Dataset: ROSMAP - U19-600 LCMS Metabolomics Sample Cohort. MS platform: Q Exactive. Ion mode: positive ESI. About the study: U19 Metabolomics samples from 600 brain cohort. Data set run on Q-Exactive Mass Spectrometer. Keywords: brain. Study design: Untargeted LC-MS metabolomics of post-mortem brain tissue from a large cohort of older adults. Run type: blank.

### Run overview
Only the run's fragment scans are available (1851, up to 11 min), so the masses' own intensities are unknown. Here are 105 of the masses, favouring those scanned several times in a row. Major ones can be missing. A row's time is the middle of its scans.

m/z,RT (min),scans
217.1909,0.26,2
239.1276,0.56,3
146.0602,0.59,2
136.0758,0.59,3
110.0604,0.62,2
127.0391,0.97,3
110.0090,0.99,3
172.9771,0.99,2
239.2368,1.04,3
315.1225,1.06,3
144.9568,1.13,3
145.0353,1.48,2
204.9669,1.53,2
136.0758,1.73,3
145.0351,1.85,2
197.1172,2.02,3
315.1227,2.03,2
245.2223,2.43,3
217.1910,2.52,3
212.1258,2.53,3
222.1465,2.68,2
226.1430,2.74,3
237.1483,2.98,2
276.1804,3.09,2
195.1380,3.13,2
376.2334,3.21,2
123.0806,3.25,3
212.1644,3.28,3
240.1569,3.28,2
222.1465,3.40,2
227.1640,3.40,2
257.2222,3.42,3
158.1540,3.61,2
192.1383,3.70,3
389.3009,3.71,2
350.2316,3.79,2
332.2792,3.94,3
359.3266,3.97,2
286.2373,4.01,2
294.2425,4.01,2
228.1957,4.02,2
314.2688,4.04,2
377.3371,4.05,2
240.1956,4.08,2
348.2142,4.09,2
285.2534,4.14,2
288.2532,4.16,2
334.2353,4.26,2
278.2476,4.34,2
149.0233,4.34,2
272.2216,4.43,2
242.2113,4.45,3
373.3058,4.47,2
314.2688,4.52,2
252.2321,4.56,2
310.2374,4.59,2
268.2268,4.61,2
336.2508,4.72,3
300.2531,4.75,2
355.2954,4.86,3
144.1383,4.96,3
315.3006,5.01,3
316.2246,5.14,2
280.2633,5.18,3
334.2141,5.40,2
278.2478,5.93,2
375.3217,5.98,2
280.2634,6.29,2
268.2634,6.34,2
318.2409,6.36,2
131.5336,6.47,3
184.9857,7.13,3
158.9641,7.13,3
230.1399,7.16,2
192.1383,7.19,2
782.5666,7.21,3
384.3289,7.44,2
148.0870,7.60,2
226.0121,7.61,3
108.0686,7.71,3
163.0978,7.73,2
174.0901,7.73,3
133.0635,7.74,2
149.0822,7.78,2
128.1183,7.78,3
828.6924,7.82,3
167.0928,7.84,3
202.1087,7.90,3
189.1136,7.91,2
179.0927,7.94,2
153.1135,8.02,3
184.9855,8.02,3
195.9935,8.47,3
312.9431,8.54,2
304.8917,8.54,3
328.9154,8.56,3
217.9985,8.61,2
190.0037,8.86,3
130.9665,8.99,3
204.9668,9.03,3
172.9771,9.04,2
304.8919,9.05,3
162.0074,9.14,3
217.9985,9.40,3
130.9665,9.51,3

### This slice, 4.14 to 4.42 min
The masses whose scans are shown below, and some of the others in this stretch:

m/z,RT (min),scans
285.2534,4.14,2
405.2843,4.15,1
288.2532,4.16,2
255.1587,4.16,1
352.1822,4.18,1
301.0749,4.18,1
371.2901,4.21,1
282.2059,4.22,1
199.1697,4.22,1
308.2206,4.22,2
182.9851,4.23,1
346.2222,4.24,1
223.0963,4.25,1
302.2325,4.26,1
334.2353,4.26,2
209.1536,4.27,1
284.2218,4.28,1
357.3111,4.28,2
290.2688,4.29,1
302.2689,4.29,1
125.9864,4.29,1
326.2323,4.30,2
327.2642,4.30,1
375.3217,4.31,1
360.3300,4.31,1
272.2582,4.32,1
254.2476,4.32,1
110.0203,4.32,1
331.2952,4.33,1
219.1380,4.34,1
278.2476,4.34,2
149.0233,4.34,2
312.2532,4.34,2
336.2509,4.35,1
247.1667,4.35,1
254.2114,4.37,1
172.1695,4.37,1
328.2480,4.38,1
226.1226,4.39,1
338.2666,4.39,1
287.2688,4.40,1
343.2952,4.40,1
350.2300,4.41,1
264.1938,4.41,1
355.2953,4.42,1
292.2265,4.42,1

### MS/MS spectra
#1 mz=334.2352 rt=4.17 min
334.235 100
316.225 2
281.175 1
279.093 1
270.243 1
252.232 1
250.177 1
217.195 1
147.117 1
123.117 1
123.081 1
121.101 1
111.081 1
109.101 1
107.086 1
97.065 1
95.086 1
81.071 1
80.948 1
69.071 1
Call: Best ion formula, uncertain: C18H33NNaO3+.
Peak assignments: 69.071 C5H9+ | 81.071 C6H9+ | 95.086 C7H11+ | 97.065 C6H9O+ | 107.086 C8H11+ | 109.101 C8H13+ | 111.081 C7H11O+ | 123.081 C8H11O+ | 123.117 C9H15+ | 147.117 C11H15+ | 217.195 C16H25+ | 252.232 C16H30NO+ (loss of C2H3NaO2) | 270.243 C16H32NO2+ (loss of C2HNaO) | 316.225 C18H31NNaO2+ (loss of H2O) | 334.235 C18H33NNaO3+ (precursor)

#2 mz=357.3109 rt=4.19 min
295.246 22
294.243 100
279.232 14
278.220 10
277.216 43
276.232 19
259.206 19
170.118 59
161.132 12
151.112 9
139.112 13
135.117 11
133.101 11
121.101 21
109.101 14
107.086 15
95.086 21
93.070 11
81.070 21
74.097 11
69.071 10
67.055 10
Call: Best ion formula, uncertain: C20H41N2O3+. The call may need more than this one scan.
Peak assignments: 67.055 C5H7+ | 69.071 C5H9+ | 74.097 C4H12N+ | 81.070 C6H9+ | 93.070 C7H9+ | 95.086 C7H11+ | 107.086 C8H11+ | 109.101 C8H13+ | 133.101 C10H13+ | 135.117 C10H15+ | 139.112 C9H15O+ | 151.112 C10H15O+ | 161.132 C12H17+ | 170.118 C9H16NO2+ | 276.232 C18H30NO+ | 279.232 C18H31O2+
Ranked candidates for C20H40N2O3 [M+H]+: carboxymethyl-dimethyl-[3-(tridecanoylamino)propyl]azanium, CCCCCCCCCCCCC(=O)NCCC[N+](C)(C)CC(=O)[O-], p=0.21 | 2,5-diaminopentanoic acid pentadecanoic acid, CCCCCCCCCCCCCCC(=O)NC(CCCN)C(=O)O, p=0.14 | other, p=0.65

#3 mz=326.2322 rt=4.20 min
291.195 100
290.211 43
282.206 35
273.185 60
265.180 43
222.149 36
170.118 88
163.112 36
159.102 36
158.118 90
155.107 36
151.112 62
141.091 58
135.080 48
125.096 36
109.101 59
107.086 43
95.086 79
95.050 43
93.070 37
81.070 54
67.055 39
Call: Ion formula C18H32NO4+; adduct and structure open.
Peak assignments: 67.055 C5H7+ | 81.070 C6H9+ | 93.070 C7H9+ | 95.050 C6H7O+ | 95.086 C7H11+ | 107.086 C8H11+ | 109.101 C8H13+ | 125.096 C8H13O+ | 135.080 C9H11O+ | 141.091 C8H13O2+ | 151.112 C10H15O+ | 155.107 C9H15O2+ | 158.118 C8H16NO2+ | 159.102 C8H15O3+ | 163.112 C11H15O+ | 170.118 C9H16NO2+ | 222.149 C13H20NO2+ | 273.185 C18H25O2+ (loss of 2 H2O + NH3) | 282.206 C16H28NO3+ (loss of C2H4O) | 290.211 C18H28NO2+ (loss of 2 H2O) | 291.195 C18H27O3+ (loss of H2O + NH3)

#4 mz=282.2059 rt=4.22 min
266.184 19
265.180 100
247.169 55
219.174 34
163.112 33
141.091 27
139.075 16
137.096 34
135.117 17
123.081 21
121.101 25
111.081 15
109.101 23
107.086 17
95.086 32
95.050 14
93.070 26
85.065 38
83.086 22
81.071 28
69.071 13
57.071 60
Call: Ion formula C16H28NO3+; adduct and structure open.
Peak assignments: 57.071 C4H9+ | 69.071 C5H9+ | 81.071 C6H9+ | 83.086 C6H11+ | 85.065 C5H9O+ | 93.070 C7H9+ | 95.050 C6H7O+ | 95.086 C7H11+ | 107.086 C8H11+ | 109.101 C8H13+ | 111.081 C7H11O+ | 123.081 C8H11O+ | 135.117 C10H15+ | 137.096 C9H13O+ | 139.075 C8H11O2+ | 141.091 C8H13O2+ | 163.112 C11H15O+ | 219.174 C15H23O+ (loss of CH5NO2) | 247.169 C16H23O2+ (loss of H2O + NH3) | 265.180 C16H25O3+ (loss of NH3)

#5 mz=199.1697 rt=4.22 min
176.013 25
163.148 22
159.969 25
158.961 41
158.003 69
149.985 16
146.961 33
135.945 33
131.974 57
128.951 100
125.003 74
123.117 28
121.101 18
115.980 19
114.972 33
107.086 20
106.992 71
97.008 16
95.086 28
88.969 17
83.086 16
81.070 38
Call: Likely formula C12H22O2 ([M+H]+, ion C12H23O2+). Some main peaks are unassigned, so the spectrum may be mixed.

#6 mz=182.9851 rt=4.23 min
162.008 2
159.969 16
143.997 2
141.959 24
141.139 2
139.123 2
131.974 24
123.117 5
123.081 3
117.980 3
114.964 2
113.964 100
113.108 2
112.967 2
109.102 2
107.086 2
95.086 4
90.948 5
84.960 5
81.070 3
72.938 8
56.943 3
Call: Reads as inorganic or metal-containing ion.

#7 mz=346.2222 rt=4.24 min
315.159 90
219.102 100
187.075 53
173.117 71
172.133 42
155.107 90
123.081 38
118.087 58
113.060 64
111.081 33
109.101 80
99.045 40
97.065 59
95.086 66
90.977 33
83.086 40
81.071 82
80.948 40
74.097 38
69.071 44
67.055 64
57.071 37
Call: Best ion formula, uncertain: C17H32NO6+.
Peak assignments: 57.071 C4H9+ | 67.055 C5H7+ | 69.071 C5H9+ | 74.097 C4H12N+ | 81.071 C6H9+ | 83.086 C6H11+ | 95.086 C7H11+ | 97.065 C6H9O+ | 99.045 C5H7O2+ | 109.101 C8H13+ | 111.081 C7H11O+ | 113.060 C6H9O2+ | 118.087 C5H12NO2+ | 123.081 C8H11O+ | 155.107 C9H15O2+ | 172.133 C9H18NO2+ | 173.117 C9H17O3+ | 187.075 C12H11O2+

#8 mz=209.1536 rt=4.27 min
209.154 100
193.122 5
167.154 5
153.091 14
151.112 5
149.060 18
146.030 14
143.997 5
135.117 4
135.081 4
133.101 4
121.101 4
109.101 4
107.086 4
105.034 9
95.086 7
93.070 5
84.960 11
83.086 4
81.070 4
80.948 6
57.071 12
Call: Likely formula C13H20O2 ([M+H]+, ion C13H21O2+).
Peak assignments: 57.071 C4H9+ | 81.070 C6H9+ | 83.086 C6H11+ | 93.070 C7H9+ | 95.086 C7H11+ | 105.034 C7H5O+ | 107.086 C8H11+ | 109.101 C8H13+ | 133.101 C10H13+ (loss of C3H8O2) | 135.081 C9H11O+ (loss of C4H10O) | 135.117 C10H15+ (loss of C3H6O2) | 151.112 C10H15O+ (loss of C3H6O) | 153.091 C9H13O2+ (loss of C4H8) | 193.122 C12H17O2+ (loss of CH4) | 209.154 C13H21O2+ (precursor)

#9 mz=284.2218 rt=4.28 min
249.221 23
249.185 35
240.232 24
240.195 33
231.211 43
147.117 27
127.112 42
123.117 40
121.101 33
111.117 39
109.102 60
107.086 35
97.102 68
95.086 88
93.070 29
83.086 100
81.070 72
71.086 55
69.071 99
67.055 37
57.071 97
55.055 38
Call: Likely formula C16H26O3 ([M+NH4]+, ion C16H30NO3+).
Peak assignments: 55.055 C4H7+ | 57.071 C4H9+ | 67.055 C5H7+ | 69.071 C5H9+ | 71.086 C5H11+ | 81.070 C6H9+ | 83.086 C6H11+ | 93.070 C7H9+ | 95.086 C7H11+ | 97.102 C7H13+ | 107.086 C8H11+ | 109.102 C8H13+ | 111.117 C8H15+ | 123.117 C9H15+ | 127.112 C8H15O+ | 147.117 C11H15+ | 249.185 C16H25O2+ (loss of H2O + NH3)
Ranked candidates for C16H26O3 [M+NH4]+: 5-Hexyl-2-furanhexanoic acid, CCCCCCc1ccc(CCCCCC(=O)O)o1, p=0.04 | 3,4-Dimethyl-5-propyl-2-furanheptanoic acid, CCCc1oc(CCCCCCC(=O)O)c(C)c1C, p=0.04 | 5-Pentyl-2-furanheptanoic acid, CCCCCc1ccc(CCCCCCC(=O)O)o1, p=0.03 | other, p=0.89

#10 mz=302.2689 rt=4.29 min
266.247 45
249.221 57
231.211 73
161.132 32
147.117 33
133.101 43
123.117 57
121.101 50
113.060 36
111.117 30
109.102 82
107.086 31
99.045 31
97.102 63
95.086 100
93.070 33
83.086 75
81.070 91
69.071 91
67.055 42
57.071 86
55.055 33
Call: Ion formula C17H36NO3+; adduct and structure open.
Peak assignments: 55.055 C4H7+ | 57.071 C4H9+ | 67.055 C5H7+ | 69.071 C5H9+ | 81.070 C6H9+ | 83.086 C6H11+ | 93.070 C7H9+ | 95.086 C7H11+ | 97.102 C7H13+ | 99.045 C5H7O2+ | 107.086 C8H11+ | 109.102 C8H13+ | 111.117 C8H15+ | 113.060 C6H9O2+ | 123.117 C9H15+ | 133.101 C10H13+ | 147.117 C11H15+ | 161.132 C12H17+ | 231.211 C17H27+

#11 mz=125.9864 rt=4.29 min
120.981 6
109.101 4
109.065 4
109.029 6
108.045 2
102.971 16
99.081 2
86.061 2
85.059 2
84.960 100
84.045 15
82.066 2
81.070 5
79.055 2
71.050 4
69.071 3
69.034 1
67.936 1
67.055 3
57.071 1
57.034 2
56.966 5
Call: Likely calcium adduct ion: CaC3H4NO2+.

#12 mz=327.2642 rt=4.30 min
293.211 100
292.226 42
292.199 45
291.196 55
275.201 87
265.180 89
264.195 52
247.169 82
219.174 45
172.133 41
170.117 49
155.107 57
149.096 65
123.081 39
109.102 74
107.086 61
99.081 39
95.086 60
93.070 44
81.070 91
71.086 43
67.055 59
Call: Best ion formula, uncertain: C18H35N2O3+. This ion alone may not settle the call.
Peak assignments: 67.055 C5H7+ | 71.086 C5H11+ | 81.070 C6H9+ | 93.070 C7H9+ | 95.086 C7H11+ | 99.081 C6H11O+ | 107.086 C8H11+ | 109.102 C8H13+ | 123.081 C8H11O+ | 149.096 C10H13O+ | 155.107 C9H15O2+ | 170.117 C9H16NO2+ | 219.174 C15H23O+

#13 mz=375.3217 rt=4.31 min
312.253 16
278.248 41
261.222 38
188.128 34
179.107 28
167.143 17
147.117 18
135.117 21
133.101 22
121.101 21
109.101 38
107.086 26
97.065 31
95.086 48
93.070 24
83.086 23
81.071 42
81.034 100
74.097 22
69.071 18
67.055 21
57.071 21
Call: Best ion formula, uncertain: C20H43N2O4+. This ion alone may not settle the call.
Peak assignments: 57.071 C4H9+ | 67.055 C5H7+ | 69.071 C5H9+ | 74.097 C4H12N+ | 81.034 C5H5O+ | 81.071 C6H9+ | 83.086 C6H11+ | 93.070 C7H9+ | 95.086 C7H11+ | 97.065 C6H9O+ | 107.086 C8H11+ | 109.101 C8H13+ | 133.101 C10H13+ | 135.117 C10H15+ | 147.117 C11H15+ | 167.143 C11H19O+ | 179.107 C11H15O2+ | 188.128 C9H18NO3+ | 261.222 C18H29O+ | 278.248 C18H32NO+

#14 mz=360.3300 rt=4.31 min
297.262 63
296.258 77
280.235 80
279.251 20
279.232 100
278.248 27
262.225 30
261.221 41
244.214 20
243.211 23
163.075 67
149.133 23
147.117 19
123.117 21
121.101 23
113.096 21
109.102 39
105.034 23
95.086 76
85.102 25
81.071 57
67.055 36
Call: By mass alone: 149.133 C11H17+, 147.117 C11H15+, 123.117 C9H15+, 113.096 C7H13O+, 109.102 C8H13+, 95.086 C7H11+, 85.102 C6H13+, 81.071 C6H9+.

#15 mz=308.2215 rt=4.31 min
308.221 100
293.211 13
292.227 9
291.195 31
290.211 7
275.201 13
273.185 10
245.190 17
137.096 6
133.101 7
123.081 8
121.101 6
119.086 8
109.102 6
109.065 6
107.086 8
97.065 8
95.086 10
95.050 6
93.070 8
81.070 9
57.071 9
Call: Neutral losses: NH3 to 291.195, H2O to 290.211, H2O + NH3 to 273.185. By mass alone: 137.096 C9H13O+, 133.101 C10H13+, 123.081 C8H11O+, 119.086 C9H11+, 109.102 C8H13+, 109.065 C7H9O+, 107.086 C8H11+, 97.065 C6H9O+, 95.086 C7H11+, 95.050 C6H7O+, 93.070 C7H9+, 81.070 C6H9+.

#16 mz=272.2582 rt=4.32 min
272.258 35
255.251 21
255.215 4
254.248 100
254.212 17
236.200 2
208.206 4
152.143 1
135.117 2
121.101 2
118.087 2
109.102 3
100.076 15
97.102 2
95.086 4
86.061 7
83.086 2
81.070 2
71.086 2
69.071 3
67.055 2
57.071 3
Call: Likely formula C16H33NO2 ([M+H]+, ion C16H34NO2+).
Peak assignments: 86.061 C4H8NO+ | 95.086 C7H11+ | 100.076 C5H10NO+ | 254.248 C16H32NO+ (loss of H2O) | 272.258 C16H34NO2+ (precursor)
Ranked candidates for C16H33NO2 [M+H]+: CCCCCCCCCCCCN1CCOC(O)C1 (in silico), p=0.11 | other, p=0.89

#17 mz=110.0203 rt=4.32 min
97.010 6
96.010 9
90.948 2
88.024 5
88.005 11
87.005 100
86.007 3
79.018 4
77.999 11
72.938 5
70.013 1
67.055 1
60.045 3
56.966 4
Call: Reads as inorganic or metal-containing ion. This scan alone may not settle the call.

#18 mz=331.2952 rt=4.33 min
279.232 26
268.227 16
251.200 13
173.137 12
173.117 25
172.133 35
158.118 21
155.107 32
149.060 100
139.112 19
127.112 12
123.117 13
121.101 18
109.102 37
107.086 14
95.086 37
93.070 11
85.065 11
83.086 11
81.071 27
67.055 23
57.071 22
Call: Best ion formula, uncertain: C18H39N2O3+. This ion alone may not settle the call.
Peak assignments: 57.071 C4H9+ | 67.055 C5H7+ | 81.071 C6H9+ | 83.086 C6H11+ | 85.065 C5H9O+ | 93.070 C7H9+ | 95.086 C7H11+ | 107.086 C8H11+ | 109.102 C8H13+ | 123.117 C9H15+ | 127.112 C8H15O+ | 139.112 C9H15O+ | 155.107 C9H15O2+ | 158.118 C8H16NO2+ | 172.133 C9H18NO2+ | 173.117 C9H17O3+ | 268.227 C16H30NO2+

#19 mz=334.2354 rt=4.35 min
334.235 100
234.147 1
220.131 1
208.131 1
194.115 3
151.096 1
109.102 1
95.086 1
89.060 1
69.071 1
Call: Best ion formula, uncertain: C18H33NNaO3+.
Peak assignments: 69.071 C5H9+ | 95.086 C7H11+ | 109.102 C8H13+ | 194.115 C9H17NNaO2+ | 208.131 C10H19NNaO2+ | 220.131 C11H19NNaO2+ | 234.147 C12H21NNaO2+ | 334.235 C18H33NNaO3+ (precursor)

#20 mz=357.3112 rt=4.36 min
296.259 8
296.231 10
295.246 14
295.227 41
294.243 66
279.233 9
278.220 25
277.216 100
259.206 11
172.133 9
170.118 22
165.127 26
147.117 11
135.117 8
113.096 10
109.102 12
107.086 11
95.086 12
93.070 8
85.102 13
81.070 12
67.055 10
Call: Ion formula C20H41N2O3+; adduct and structure open. This ion alone may not settle the call. Some main peaks are unassigned, so the spectrum may be mixed.

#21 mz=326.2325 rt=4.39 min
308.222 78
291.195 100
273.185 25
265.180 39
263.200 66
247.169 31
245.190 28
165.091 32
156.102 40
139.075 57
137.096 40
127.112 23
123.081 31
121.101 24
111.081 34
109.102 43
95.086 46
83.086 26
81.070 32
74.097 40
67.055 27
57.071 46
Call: Ion formula C18H32NO4+; adduct and structure open.
Peak assignments: 57.071 C4H9+ | 67.055 C5H7+ | 81.070 C6H9+ | 83.086 C6H11+ | 95.086 C7H11+ | 109.102 C8H13+ | 111.081 C7H11O+ | 123.081 C8H11O+ | 127.112 C8H15O+ | 137.096 C9H13O+ | 139.075 C8H11O2+ | 156.102 C8H14NO2+ | 165.091 C10H13O2+ | 245.190 C17H25O+ | 247.169 C16H23O2+ | 263.200 C17H27O2+ (loss of CH5NO2) | 265.180 C16H25O3+ (loss of C2H7NO) | 273.185 C18H25O2+ (loss of 2 H2O + NH3)

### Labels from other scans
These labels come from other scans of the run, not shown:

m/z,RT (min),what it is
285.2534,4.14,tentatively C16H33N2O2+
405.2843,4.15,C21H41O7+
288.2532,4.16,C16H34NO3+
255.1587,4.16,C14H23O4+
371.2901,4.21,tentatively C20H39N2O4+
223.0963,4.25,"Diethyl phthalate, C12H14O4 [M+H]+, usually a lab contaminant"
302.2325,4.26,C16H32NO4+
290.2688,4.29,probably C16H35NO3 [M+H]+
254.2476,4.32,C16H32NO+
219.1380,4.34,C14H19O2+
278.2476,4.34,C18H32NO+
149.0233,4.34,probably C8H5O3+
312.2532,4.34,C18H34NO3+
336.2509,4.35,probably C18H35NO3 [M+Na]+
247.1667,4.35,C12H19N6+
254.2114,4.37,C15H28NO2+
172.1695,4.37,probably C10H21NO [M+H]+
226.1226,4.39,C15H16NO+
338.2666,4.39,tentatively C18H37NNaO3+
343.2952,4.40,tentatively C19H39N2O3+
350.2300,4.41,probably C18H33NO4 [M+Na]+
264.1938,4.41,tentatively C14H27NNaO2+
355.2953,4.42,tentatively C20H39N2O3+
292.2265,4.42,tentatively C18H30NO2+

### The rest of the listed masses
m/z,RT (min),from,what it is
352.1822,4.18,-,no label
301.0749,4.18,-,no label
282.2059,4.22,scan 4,C16H28NO3+
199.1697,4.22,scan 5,probably C12H22O2 [M+H]+ (the spectrum may be mixed)
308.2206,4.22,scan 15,no label
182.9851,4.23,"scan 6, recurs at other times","probably an inorganic or metal-containing ion (perhaps background, or a peak's tail)"
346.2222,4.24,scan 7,tentatively C17H32NO6+
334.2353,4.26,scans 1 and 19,tentatively C18H33NNaO3+
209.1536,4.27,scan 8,probably C13H20O2 [M+H]+
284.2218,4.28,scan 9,probably C16H26O3 [M+NH4]+
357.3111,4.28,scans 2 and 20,tentatively C20H41N2O3+
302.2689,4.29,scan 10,C17H36NO3+
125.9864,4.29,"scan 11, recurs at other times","probably a calcium adduct ion (perhaps background, or a peak's tail)"
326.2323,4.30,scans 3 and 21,C18H32NO4+
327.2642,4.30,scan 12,tentatively C18H35N2O3+
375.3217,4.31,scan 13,tentatively C20H43N2O4+
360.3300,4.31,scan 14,no label
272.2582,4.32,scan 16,probably C16H33NO2 [M+H]+
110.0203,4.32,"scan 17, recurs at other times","probably an inorganic or metal-containing ion (perhaps background, or a peak's tail)"
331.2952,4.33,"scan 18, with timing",probably [M+NH4]+ of the molecule that gives 336.2509 (C18H35NO3)
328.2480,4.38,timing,probably [M+H]+ of the molecule that gives 350.2300 (C18H33NO4)
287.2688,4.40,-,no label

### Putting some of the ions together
- At 4.35 min, 2 masses probably come from one molecule, C18H35NO3: 336.2509 [M+Na]+ and 331.2952 [M+NH4]+.
- At 4.41 min, 2 masses probably come from one molecule, C18H33NO4: 350.2300 [M+Na]+ and 328.2480 [M+H]+.